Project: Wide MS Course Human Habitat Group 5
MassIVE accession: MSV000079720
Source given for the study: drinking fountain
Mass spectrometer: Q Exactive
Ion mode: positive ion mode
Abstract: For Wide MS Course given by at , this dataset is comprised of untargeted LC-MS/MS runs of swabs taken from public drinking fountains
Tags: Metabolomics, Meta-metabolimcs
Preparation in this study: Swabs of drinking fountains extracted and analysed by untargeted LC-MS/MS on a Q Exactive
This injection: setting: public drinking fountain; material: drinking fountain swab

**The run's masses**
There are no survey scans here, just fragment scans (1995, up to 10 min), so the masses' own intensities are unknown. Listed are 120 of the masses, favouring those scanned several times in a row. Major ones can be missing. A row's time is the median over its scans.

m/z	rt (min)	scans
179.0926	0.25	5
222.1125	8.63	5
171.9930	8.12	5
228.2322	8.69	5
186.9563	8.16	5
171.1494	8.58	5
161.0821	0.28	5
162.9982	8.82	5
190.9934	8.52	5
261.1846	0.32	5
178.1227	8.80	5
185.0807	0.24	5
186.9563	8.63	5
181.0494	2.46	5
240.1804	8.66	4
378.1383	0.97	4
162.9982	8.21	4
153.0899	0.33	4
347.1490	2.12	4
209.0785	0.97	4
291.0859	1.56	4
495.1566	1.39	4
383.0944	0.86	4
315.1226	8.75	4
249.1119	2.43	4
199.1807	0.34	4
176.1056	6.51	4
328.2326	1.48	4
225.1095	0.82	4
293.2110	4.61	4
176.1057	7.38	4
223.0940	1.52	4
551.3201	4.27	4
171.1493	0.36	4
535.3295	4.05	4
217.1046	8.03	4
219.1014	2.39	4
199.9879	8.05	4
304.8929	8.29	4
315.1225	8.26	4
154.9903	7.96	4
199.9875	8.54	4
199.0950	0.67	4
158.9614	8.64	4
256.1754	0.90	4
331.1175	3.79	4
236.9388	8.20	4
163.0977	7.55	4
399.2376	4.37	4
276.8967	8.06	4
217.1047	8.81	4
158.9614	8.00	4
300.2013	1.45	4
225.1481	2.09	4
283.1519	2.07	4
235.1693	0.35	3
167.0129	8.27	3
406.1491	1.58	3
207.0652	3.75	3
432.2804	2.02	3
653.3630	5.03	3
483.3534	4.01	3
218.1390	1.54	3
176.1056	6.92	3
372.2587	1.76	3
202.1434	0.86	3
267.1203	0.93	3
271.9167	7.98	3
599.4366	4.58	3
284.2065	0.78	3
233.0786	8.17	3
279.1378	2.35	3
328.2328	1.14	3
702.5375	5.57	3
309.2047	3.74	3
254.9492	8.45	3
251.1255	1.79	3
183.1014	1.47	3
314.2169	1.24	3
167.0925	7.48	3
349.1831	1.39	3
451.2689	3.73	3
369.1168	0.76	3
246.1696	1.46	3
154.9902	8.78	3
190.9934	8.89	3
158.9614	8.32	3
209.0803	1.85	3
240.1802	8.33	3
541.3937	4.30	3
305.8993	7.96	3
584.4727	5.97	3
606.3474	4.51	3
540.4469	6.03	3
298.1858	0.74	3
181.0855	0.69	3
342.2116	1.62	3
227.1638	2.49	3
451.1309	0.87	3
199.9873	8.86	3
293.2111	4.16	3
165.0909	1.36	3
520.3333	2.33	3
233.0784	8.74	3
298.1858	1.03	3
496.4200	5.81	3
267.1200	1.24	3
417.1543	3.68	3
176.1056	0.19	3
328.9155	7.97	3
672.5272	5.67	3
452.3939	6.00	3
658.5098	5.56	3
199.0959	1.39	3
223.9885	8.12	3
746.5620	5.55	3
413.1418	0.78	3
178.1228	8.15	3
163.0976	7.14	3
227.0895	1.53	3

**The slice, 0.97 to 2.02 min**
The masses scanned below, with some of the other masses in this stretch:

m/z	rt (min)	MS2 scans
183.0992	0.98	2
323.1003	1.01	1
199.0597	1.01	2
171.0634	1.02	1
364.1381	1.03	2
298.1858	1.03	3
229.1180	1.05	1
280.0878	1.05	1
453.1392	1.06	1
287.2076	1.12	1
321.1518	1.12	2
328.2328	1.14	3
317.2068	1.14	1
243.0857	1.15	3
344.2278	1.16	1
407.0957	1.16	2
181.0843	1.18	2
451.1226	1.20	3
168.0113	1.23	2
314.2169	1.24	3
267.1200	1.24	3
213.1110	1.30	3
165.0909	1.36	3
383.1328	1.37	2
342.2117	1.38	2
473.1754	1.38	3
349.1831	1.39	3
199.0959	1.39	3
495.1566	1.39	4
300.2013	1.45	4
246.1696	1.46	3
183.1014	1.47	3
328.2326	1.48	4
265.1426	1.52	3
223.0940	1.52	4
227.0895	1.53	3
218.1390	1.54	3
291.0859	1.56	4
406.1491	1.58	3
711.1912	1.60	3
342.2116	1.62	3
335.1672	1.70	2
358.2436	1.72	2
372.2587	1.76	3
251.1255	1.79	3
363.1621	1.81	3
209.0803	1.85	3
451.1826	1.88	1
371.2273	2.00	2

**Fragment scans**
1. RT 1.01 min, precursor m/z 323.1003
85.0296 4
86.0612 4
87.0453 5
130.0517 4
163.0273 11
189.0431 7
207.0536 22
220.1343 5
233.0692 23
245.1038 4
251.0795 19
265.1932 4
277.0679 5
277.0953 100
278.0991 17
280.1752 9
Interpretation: Reads as metal adduct ion.

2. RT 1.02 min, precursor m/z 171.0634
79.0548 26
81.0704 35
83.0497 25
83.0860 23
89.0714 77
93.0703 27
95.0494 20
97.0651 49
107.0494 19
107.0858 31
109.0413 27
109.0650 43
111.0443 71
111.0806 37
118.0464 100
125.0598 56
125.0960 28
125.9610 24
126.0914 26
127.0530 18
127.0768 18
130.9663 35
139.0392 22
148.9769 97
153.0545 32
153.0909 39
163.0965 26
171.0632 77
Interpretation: Tentative composition C6H12NaO4+. This spectrum alone may not be enough to confirm it. Much of the strong signal is not assigned to this ion.

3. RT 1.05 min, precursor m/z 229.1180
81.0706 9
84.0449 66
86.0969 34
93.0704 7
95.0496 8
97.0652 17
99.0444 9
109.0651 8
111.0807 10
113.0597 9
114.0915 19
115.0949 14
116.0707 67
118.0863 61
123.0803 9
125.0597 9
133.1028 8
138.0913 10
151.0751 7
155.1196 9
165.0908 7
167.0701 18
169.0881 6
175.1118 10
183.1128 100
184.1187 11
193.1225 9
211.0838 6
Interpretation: Tentatively Pyroglutamylvaline, CC(C)C(NC(=O)C1CCC(=O)N1)C(=O)O or a related isomer (C10H16N2O4, [M+H]+). Class: Carboxylic acids and derivatives.
Peaks:
  81.0706 = C6H9+ (C4H8N2O4 lost)
  84.0449 = C4H6NO+ (C6H11NO3 lost)
  86.0969 = C5H12N+ (C5H5NO4 lost)
  93.0704 = C7H9+ (C3H8N2O4 lost)
  95.0496 = C6H7O+ (C4H10N2O3 lost)
  97.0652 = C6H9O+ (C4H8N2O3 lost)
  99.0444 = C5H7O2+ (C5H10N2O2 lost)
  109.0651 = C7H9O+ (C3H8N2O3 lost)
  111.0807 = C7H11O+ (C3H6N2O3 lost)
  113.0597 = C6H9O2+ (C4H8N2O2 lost)
  114.0915 = C6H12NO+ (C4H5NO3 lost)
  116.0707 = C5H10NO2+ (C5H7NO2 lost)
  118.0863 = C5H12NO2+ (C5H5NO2 lost)
  123.0803 = C8H11O+ (C2H6N2O3 lost)
  125.0597 = C7H9O2+ (C3H8N2O2 lost)
  138.0913 = C8H12NO+ (C2H5NO3 lost)
  151.0751 = C9H11O2+ (CH6N2O2 lost)
  167.0701 = C9H11O3+ (CH6N2O lost)
  183.1128 = C9H15N2O2+ (CH2O2 lost)

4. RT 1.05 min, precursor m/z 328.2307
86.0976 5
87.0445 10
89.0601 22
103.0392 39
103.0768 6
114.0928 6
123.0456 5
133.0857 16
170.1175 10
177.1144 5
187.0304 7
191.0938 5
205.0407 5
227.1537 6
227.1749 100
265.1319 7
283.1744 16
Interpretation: Losses from the precursor: C2H7N to 283.1744. Fragments with one fitting formula: 170.1175 C9H16NO2+, 103.0392 C4H7O3+, 89.0601 C4H9O2+, 87.0445 C4H7O2+. Commonly read as 89.0601 (polyethylene glycol unit), though other structures fit. No formula scored well. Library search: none.

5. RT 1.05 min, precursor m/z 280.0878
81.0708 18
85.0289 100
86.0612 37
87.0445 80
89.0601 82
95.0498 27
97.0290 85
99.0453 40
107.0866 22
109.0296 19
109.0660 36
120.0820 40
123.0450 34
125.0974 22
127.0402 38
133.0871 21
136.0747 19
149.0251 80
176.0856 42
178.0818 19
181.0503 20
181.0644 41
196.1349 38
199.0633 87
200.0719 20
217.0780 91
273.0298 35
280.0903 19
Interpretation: No formula scored well. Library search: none.

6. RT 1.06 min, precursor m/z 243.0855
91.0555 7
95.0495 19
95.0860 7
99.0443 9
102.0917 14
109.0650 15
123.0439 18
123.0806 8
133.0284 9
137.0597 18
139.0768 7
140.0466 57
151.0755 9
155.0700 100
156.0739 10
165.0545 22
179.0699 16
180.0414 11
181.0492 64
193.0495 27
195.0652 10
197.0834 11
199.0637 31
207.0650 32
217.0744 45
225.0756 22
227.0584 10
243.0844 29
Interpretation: Tentatively 2,3-dihydroxy-1-(4-hydroxy-3,5-dimethoxyphenyl)propan-1-one, COc1cc(C(=O)C(O)CO)cc(OC)c1O (C11H14O6, [M+H]+).
Possible structures for C11H14O6 [M+H]+ (probability):
  2,3-dihydroxy-1-(4-hydroxy-3,5-dimethoxyphenyl)propan-1-one, COc1cc(C(=O)C(O)CO)cc(OC)c1O 0.57
  methyl 2-hydroxy-2-(4-hydroxy-3,5-dimethoxyphenyl)acetate, COC(=O)C(O)c1cc(OC)c(O)c(OC)c1 0.04
  syringylglycerol, COc1cc(C(=O)OCCO)cc(OC)c1O 0.03
  other 0.36
Peaks:
  95.0495 = C6H7O+ (C5H8O5 lost)
  95.0860 = C7H11+ (C4H4O6 lost)
  99.0443 = C5H7O2+ (C6H8O4 lost)
  109.0650 = C7H9O+ (C4H6O5 lost)
  123.0439 = C7H7O2+ (C4H8O4 lost)
  123.0806 = C8H11O+ (C3H4O5 lost)
  133.0284 = C8H5O2+
  137.0597 = C8H9O2+ (C3H6O4 lost)
  140.0466 = C7H8O3+•
  151.0755 = C9H11O2+ (C2H4O4 lost)
  155.0700 = C8H11O3+ (C3H4O3 lost)
  165.0545 = C9H9O3+ (C2H6O3 lost)
  179.0699 = C10H11O3+ (CH2O2 + H2O lost)
  180.0414 = C9H8O4+•
  181.0492 = C9H9O4+ (C2H6O2 lost)
  193.0495 = C10H9O4+
  195.0652 = C10H11O4+ (CH4O2 lost)
  207.0650 = C11H11O4+ (2 H2O lost)
  225.0756 = C11H13O5+ (H2O lost)
  243.0844 = precursor

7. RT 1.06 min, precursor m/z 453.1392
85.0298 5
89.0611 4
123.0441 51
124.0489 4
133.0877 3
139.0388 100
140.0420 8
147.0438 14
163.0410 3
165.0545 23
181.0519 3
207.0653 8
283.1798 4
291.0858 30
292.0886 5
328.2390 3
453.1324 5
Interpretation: Tentatively Catechin 7-O-glucopyranoside, OCC1OC(Oc2cc(O)c3c(c2)OC(c2ccc(O)c(O)c2)C(O)C3)C(O)C(O)C1O or a related isomer (C21H24O11, [M+H]+). Class: Flavonoids.
Peaks:
  123.0441 = C7H7O2+
  139.0388 = C7H7O3+
  147.0438 = C9H7O2+
  165.0545 = C9H9O3+
  207.0653 = C11H11O4+
  291.0858 = C15H15O6+ (C6H10O5 lost)

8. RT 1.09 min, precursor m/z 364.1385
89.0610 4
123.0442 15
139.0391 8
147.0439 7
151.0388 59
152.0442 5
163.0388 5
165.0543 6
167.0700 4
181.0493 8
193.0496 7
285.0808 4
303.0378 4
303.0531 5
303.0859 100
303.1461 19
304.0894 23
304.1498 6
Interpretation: Tentative composition C18H22NO7+.
Peaks:
  123.0442 = C7H7O2+
  139.0391 = C7H7O3+
  147.0439 = C9H7O2+
  151.0388 = C8H7O3+
  163.0388 = C9H7O3+
  165.0543 = C9H9O3+ (C9H13NO4 lost)
  167.0700 = C9H11O3+ (C9H11NO4 lost)
  181.0493 = C9H9O4+ (C9H13NO3 lost)
  193.0496 = C10H9O4+ (C8H13NO3 lost)
  303.0859 = C16H15O6+ (C2H7NO lost)
  303.1461 = C17H21NO4+•

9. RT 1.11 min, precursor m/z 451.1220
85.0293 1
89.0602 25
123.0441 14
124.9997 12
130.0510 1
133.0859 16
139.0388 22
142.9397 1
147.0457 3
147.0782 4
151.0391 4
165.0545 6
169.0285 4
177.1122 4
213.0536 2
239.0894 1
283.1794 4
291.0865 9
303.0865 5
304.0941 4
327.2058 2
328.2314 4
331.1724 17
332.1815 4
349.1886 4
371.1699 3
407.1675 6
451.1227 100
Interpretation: Fragments with one fitting formula: 139.0388 C7H7O3+, 123.0441 C7H7O2+, 89.0602 C4H9O2+. Commonly read as 89.0602 (polyethylene glycol unit), though other structures fit. No formula scored well. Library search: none.

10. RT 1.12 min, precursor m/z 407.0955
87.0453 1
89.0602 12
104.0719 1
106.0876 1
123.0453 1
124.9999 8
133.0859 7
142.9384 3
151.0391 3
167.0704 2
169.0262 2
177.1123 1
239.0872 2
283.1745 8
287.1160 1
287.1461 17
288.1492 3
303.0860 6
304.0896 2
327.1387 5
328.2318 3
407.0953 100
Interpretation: Losses from the precursor: SO3 to 327.1387. Fragments with one fitting formula: 89.0602 C4H9O2+. Commonly read as 89.0602 (polyethylene glycol unit), though other structures fit. No formula scored well. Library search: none.

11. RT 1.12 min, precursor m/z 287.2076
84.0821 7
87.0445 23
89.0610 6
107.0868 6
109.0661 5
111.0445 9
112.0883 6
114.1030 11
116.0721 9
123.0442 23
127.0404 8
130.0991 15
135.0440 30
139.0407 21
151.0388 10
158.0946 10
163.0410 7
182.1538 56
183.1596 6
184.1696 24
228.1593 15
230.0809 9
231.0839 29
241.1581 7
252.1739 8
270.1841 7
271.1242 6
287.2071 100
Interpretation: Tentative composition C13H27N4O3+.
Peaks:
  87.0445 = C4H7O2+
  111.0445 = C6H7O2+ (C7H20N4O lost)
  114.1030 = C5H12N3+ (C8H15NO3 lost)
  123.0442 = C7H7O2+
  135.0440 = C8H7O2+
  151.0388 = C8H7O3+
  182.1538 = C11H20NO+ (C2H7N3O2 lost)
  184.1696 = C11H22NO+ (C2H5N3O2 lost)
  228.1593 = C12H22NO3+ (CH5N3 lost)
  287.2071 = precursor

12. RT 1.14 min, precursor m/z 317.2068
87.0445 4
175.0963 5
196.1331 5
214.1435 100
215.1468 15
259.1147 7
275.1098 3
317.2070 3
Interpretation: Ranked ion formulas (unconfirmed): C15H29N2O5+, score 0.59. The first would be C15H28N2O5 as [M+H]+. If C15H29N2O5+: fragment formulas: 214.1435 C11H20NO3+, 196.1331 C11H18NO2+, 175.0963 C8H15O4+, 87.0445 C4H7O2+. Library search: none.

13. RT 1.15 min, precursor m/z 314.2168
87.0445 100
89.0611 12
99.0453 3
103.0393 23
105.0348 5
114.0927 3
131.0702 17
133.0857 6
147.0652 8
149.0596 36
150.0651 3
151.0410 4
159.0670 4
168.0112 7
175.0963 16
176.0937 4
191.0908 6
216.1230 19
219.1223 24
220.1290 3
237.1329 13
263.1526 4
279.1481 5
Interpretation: Tentative composition C13H32NO7+. This spectrum alone may not be enough to confirm it.
Possible structures for C13H28O7 [M+NH4]+ (probability):
  hexaethylene glycol monomethyl ether, COCCOCCOCCOCCOCCOCCO 0.21
  OCCCOCCOCCOCCOCCOCCO 0.04
  other 0.75
Peaks:
  87.0445 = C4H7O2+
  103.0393 = C4H7O3+
  131.0702 = C6H11O3+
  147.0652 = C6H11O4+
  149.0596 = C9H9O2+
  216.1230 = C10H18NO4+
  219.1223 = C10H19O5+
  237.1329 = C10H21O6+

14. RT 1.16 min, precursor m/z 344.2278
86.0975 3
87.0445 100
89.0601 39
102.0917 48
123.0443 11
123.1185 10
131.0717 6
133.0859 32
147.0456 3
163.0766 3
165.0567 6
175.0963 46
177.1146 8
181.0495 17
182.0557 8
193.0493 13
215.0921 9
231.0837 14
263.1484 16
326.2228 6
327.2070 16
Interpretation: Ion formula C14H34NO8+; adduct and structure open. Class: Organooxygen compounds. A better scan would help confirm this.
Peaks:
  87.0445 = C4H7O2+
  89.0601 = C4H9O2+
  123.0443 = C7H7O2+
  175.0963 = C8H15O4+
  263.1484 = C12H23O6+

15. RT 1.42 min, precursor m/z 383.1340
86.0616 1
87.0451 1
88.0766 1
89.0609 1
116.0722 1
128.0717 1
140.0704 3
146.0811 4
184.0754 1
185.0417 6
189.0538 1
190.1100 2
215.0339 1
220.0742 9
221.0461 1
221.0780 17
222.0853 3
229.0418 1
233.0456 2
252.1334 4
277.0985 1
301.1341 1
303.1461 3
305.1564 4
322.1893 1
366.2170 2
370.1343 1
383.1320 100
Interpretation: Fragments with one fitting formula: 146.0811 C6H12NO3+, 140.0704 C7H10NO2+. No formula scored well. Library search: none.

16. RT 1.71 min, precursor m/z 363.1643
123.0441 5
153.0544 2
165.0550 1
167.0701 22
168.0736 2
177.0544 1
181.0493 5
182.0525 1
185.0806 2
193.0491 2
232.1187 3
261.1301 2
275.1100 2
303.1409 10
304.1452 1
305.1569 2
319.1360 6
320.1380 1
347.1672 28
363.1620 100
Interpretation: Fragments with one fitting formula: 153.0544 C8H9O3+, 123.0441 C7H7O2+. No formula scored well. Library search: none.

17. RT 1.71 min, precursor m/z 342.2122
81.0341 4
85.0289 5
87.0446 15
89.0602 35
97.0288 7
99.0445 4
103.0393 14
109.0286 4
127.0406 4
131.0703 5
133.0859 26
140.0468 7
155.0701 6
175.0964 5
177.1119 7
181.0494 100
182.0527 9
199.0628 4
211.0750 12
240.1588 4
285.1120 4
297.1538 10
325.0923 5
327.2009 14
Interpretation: Tentative composition C14H32NO8+.
Peaks:
  85.0289 = C4H5O2+
  87.0446 = C4H7O2+
  89.0602 = C4H9O2+
  97.0288 = C5H5O2+
  99.0445 = C5H7O2+
  103.0393 = C4H7O3+
  131.0703 = C6H11O3+
  155.0701 = C8H11O3+
  175.0964 = C8H15O4+
  181.0494 = C9H9O4+
  240.1588 = C13H22NO3+
  297.1538 = C12H25O8+ (C2H7N lost)

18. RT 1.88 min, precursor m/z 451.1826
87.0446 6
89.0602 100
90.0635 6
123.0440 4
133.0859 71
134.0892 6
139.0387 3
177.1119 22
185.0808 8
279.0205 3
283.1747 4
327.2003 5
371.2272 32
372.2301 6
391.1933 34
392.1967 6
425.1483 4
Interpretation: Likely formula C16H34O12S ([M+H]+, ion C16H35O12S+). Class: Organic sulfuric acids and derivatives.
Possible structures for C16H34O12S [M+H]+ (probability):
  O=S(=O)(O)OCCOCCOCCOCCOCCOCCOCCOCCO 0.52
  other 0.48
Peaks:
  87.0446 = C4H7O2+
  89.0602 = C4H9O2+
  185.0808 = C9H13O4+
  327.2003 = C14H31O8+ (C2H4O4S lost)
  371.2272 = C16H35O9+ (SO3 lost)

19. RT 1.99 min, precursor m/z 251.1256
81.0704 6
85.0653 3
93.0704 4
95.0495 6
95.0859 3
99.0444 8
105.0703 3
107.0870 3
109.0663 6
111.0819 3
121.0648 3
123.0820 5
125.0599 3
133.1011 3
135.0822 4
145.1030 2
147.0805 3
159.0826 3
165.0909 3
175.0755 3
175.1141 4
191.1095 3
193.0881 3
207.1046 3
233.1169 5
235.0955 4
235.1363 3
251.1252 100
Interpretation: Fragments with one fitting formula: 125.0599 C7H9O2+, 99.0444 C5H7O2+, 95.0859 C7H11+, 95.0495 C6H7O+, 93.0704 C7H9+, 85.0653 C5H9O+, 81.0704 C6H9+. No formula scored well. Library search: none.

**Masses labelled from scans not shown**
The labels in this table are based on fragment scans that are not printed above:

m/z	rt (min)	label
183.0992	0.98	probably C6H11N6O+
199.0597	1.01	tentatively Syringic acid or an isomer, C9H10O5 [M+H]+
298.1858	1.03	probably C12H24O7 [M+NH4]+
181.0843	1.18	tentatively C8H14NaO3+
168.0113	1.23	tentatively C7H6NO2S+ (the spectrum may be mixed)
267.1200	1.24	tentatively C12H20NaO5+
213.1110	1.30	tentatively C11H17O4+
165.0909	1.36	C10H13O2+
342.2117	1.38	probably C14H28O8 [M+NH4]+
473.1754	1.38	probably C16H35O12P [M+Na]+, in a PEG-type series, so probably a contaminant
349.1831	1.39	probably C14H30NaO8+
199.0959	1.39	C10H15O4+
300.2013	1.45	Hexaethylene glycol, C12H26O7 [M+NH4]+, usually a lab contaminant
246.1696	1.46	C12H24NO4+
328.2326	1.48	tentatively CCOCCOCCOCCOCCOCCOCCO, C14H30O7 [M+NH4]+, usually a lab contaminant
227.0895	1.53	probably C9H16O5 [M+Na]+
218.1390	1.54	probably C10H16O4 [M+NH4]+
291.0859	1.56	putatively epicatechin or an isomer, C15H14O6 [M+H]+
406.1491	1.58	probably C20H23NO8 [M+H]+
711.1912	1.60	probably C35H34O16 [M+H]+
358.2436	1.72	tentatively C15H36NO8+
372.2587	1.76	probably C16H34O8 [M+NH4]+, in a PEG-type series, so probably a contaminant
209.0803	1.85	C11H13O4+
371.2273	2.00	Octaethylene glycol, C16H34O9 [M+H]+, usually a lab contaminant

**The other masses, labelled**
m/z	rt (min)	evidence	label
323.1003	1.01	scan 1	probably a metal adduct ion
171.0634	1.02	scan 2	tentatively C6H12NaO4+ (the spectrum may be mixed)
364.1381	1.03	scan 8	tentatively C18H22NO7+
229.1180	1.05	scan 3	tentatively Pyroglutamylvaline or an isomer, C10H16N2O4 [M+H]+
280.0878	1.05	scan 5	unlabelled
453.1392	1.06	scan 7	tentatively Catechin 7-O-glucopyranoside or an isomer, C21H24O11 [M+H]+
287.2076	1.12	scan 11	tentatively C13H27N4O3+
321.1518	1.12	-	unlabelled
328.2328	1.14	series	probably a PEG-type polymer or detergent, in a series with steps of C2H4O
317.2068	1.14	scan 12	unlabelled
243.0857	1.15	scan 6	tentatively 2,3-dihydroxy-1-(4-hydroxy-3,5-dimethoxyphenyl)propan-1-one, C11H14O6 [M+H]+
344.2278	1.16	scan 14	probably C14H34NO8+
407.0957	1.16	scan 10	unlabelled
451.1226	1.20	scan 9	unlabelled
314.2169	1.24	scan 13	tentatively C13H32NO7+
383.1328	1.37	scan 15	unlabelled
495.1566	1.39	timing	probably [M+2Na-H]+ of the molecule that gives 473.1754 (C16H35O12P), in a PEG-type series, so probably a contaminant
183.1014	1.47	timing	probably [M+H-H2O]+ of the molecule that gives 218.1390 (C10H16O4)
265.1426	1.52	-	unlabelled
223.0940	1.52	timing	probably [M+Na]+ of the molecule that gives 218.1390 (C10H16O4)
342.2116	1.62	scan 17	tentatively C14H32NO8+
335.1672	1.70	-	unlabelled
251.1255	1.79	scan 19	unlabelled
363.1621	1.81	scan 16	unlabelled
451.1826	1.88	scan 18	probably C16H34O12S [M+H]+

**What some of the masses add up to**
- At 1.38 min, 2 masses probably come from one molecule, C16H35O12P, in a PEG-type series, so probably a contaminant: 473.1754 [M+Na]+ and 495.1566 [M+2Na-H]+.
- At 1.54 min, 3 masses probably come from one molecule, C10H16O4: 218.1390 [M+NH4]+, 223.0940 [M+Na]+ and 183.1014 [M+H-H2O]+.